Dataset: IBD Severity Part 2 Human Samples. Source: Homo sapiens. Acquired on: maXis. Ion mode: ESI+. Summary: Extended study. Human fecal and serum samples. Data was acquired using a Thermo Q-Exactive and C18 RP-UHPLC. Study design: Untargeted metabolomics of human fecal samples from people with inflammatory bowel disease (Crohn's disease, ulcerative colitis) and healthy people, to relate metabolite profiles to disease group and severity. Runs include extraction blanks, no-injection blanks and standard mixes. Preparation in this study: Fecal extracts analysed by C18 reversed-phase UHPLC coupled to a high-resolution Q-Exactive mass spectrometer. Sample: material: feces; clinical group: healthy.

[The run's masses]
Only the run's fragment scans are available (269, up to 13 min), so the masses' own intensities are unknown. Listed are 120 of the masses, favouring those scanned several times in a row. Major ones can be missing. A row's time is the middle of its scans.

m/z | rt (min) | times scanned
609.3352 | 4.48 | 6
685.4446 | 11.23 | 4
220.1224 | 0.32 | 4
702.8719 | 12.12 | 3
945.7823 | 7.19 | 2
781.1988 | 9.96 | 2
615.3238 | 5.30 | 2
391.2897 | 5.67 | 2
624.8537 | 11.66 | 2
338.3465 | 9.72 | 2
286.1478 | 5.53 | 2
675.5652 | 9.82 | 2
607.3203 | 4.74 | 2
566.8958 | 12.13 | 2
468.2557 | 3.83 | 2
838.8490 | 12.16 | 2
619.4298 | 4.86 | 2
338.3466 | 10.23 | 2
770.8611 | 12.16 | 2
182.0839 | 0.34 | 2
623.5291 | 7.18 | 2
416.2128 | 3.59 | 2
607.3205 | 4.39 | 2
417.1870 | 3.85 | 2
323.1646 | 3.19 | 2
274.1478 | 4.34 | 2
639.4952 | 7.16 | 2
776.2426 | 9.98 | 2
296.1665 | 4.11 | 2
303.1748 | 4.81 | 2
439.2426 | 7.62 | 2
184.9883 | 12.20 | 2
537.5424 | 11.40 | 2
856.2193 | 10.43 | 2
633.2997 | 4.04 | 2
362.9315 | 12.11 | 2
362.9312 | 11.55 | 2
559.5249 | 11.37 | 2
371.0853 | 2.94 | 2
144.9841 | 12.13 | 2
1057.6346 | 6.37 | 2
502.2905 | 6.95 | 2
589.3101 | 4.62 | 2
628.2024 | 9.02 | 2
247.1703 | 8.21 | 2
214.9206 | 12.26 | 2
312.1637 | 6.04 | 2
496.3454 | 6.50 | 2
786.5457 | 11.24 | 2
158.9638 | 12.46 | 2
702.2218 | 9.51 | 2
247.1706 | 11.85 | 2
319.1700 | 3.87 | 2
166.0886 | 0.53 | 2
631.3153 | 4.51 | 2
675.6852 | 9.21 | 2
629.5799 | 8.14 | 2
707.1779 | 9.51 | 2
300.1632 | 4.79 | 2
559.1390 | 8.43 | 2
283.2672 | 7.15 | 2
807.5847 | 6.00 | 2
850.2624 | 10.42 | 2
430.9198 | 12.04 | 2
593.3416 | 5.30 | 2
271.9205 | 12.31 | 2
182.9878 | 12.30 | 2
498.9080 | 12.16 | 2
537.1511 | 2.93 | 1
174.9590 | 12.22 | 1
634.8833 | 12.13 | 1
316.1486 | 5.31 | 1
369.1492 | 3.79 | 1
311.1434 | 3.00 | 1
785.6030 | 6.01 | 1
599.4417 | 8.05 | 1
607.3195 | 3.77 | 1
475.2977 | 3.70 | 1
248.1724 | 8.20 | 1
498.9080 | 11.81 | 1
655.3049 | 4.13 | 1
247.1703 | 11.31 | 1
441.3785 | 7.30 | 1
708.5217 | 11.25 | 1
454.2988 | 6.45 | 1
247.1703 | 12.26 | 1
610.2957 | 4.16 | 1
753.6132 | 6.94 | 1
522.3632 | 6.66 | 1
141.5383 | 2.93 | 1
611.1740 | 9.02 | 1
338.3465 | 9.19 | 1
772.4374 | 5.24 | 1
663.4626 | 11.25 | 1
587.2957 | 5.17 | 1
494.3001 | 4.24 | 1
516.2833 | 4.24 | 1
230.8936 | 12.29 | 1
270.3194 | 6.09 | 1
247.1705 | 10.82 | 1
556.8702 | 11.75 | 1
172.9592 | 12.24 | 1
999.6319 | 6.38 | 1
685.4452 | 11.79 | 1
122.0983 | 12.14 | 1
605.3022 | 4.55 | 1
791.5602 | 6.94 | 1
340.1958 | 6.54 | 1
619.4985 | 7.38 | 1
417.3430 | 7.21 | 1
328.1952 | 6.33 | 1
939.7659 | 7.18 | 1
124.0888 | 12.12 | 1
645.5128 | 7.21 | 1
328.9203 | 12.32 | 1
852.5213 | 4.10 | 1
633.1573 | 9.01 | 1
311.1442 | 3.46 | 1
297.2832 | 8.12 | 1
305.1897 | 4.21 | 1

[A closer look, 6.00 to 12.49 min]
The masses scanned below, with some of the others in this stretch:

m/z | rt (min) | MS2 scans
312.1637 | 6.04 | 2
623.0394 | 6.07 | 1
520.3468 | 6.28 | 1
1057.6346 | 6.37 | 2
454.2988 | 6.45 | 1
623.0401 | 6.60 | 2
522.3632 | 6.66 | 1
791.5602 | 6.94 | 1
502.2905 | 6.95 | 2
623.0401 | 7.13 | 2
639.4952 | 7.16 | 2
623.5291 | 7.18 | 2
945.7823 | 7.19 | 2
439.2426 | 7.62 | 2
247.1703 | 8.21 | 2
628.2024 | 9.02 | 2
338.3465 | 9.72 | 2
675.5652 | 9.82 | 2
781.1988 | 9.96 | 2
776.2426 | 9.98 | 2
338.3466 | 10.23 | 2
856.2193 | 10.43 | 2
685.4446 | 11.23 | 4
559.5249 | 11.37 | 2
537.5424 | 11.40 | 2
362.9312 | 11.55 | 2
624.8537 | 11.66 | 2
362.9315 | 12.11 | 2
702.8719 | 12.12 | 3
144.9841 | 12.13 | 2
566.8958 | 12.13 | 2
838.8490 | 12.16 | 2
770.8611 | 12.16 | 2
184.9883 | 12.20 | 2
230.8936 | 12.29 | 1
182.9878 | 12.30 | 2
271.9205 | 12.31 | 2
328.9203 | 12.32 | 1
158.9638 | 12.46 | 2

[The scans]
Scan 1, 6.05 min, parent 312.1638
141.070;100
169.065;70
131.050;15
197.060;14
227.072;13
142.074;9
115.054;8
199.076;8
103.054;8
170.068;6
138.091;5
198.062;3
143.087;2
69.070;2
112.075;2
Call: Ion formula probably C16H26NO3S+. (p = 0.63).
Peaks:
- m/z 103.054 C8H7+
- m/z 115.054 C9H7+
- m/z 138.091 C8H12NO+
- m/z 141.070 C11H9+
- m/z 169.065 C12H9O+
- m/z 197.060 C10H13O2S+
- m/z 199.076 C10H15O2S+
- m/z 227.072 C11H15O3S+ (loss of C5H11N)

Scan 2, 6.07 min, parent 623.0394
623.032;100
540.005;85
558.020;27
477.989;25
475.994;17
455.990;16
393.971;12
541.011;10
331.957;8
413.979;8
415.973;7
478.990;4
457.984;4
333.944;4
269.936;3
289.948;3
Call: Likely inorganic or metal-containing ion. A better scan would help confirm this. (p = 0.75)

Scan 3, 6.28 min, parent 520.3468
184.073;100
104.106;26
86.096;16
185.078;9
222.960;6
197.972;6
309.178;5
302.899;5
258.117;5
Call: Probably LPC 18:2, C26H50NO7P, as [M+H]+. (p = 0.80).
Peaks:
- m/z 86.096 C5H12N+
- m/z 104.106 C5H14NO+

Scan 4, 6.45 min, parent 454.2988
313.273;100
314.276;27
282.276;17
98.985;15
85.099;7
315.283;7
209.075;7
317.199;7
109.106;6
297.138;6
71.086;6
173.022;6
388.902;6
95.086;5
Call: A weak lead: LPE 16:0, C21H44NO7P, [M+H]+. A better scan would help confirm this. (p = 0.62).
Peaks:
- m/z 71.086 C5H11+
- m/z 85.099 C6H13+
- m/z 95.086 C7H11+
- m/z 98.985 H4O4P+
- m/z 282.276 C18H36NO+
- m/z 313.273 C19H37O3+

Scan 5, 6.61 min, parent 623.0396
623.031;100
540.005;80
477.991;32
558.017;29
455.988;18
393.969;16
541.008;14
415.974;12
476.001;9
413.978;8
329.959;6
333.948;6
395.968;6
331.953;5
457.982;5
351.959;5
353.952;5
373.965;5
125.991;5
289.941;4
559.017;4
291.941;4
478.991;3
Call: Likely inorganic or metal-containing ion. A better scan would help confirm this. (p = 0.76)

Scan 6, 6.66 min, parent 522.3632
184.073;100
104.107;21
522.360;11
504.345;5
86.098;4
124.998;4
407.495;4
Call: Ion formula probably C26H53NO7P+. A better scan would help confirm this. (p = 0.81).
Peaks:
- m/z 104.107 C5H14NO+
- m/z 504.345 C26H51NO6P+ (loss of H2O)

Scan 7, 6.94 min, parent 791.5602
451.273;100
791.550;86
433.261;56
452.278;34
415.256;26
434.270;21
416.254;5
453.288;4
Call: Composition C48H80KO6+; not identified further. This ion alone may not settle the call.

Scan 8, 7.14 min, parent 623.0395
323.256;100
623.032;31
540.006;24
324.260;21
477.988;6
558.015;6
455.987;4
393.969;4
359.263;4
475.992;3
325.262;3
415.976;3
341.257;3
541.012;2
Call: Likely inorganic or metal-containing ion. A better scan would help confirm this. (p = 0.77)

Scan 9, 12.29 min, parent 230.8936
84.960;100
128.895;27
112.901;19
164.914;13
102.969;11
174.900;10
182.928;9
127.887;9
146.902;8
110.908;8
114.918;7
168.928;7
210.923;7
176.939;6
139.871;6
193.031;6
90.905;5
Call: Likely inorganic or metal-containing ion. (p = 0.80)

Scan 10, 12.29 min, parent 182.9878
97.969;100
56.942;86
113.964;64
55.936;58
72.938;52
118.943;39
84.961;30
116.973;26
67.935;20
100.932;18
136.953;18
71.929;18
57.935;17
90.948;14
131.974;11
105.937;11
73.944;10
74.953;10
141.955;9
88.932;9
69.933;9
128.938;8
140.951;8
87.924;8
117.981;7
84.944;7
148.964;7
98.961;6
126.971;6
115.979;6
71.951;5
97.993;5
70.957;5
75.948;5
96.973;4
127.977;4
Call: Likely inorganic or metal-containing ion. (p = 0.80)

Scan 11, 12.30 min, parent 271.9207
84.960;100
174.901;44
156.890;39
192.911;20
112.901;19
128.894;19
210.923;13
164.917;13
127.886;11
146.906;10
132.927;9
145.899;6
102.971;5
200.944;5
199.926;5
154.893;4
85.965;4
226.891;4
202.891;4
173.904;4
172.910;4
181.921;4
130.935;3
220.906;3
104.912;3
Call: Likely inorganic or metal-containing ion. (p = 0.80)

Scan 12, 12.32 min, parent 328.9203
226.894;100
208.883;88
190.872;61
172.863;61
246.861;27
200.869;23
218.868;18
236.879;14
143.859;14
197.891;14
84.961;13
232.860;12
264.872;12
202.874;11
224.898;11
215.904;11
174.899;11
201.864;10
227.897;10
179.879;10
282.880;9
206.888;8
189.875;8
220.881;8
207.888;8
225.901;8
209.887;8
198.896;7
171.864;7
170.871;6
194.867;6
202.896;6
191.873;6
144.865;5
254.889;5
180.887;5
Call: Likely inorganic or metal-containing ion. (p = 0.80)

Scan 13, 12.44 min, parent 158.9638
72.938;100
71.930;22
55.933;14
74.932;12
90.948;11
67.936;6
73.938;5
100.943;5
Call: Likely salt cluster ion. (p = 0.80)

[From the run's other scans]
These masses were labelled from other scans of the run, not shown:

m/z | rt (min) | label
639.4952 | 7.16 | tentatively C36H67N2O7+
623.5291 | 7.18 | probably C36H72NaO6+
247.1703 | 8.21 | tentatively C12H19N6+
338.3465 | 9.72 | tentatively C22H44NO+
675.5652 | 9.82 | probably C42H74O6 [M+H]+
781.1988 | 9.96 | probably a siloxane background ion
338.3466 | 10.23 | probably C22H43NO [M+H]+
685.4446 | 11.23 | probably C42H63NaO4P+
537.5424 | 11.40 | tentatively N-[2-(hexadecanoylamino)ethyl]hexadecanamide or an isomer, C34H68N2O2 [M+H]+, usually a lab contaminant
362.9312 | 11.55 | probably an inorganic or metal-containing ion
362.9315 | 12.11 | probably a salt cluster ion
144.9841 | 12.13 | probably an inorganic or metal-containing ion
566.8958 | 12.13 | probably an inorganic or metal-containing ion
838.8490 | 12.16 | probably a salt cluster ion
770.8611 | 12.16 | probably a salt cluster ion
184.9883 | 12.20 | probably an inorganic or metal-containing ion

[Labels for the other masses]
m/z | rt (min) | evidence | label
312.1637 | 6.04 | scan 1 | tentatively C16H26NO3S+
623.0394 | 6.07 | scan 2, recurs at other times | probably an inorganic or metal-containing ion (perhaps background, or a peak's tail)
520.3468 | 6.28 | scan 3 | likely LPC 18:2, C26H50NO7P [M+H]+
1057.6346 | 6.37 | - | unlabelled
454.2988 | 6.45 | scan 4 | tentatively LPE 16:0, C21H44NO7P [M+H]+
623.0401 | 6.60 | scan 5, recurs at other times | probably an inorganic or metal-containing ion (perhaps background, or a peak's tail)
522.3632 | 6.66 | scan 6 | tentatively C26H53NO7P+
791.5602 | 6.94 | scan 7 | probably C48H80KO6+
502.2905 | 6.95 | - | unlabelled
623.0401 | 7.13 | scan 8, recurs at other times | probably an inorganic or metal-containing ion (perhaps background, or a peak's tail)
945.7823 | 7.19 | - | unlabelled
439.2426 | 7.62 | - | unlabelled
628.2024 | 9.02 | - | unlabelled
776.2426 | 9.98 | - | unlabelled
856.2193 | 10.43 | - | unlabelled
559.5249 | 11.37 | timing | probably [M+Na]+ of the molecule that gives 537.5424 (tentatively N-[2-(hexadecanoylamino)ethyl]hexadecanamide or an isomer), usually a lab contaminant
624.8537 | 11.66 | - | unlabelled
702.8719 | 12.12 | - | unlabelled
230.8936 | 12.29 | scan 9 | probably an inorganic or metal-containing ion
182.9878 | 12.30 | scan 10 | probably an inorganic or metal-containing ion
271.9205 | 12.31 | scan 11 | probably an inorganic or metal-containing ion
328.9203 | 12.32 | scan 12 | probably an inorganic or metal-containing ion
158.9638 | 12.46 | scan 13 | probably a salt cluster ion

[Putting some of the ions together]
- At 11.40 min, 2 masses probably come from one molecule, tentatively N-[2-(hexadecanoylamino)ethyl]hexadecanamide or an isomer (C34H68N2O2), usually a lab contaminant: 537.5424 [M+H]+ and 559.5249 [M+Na]+.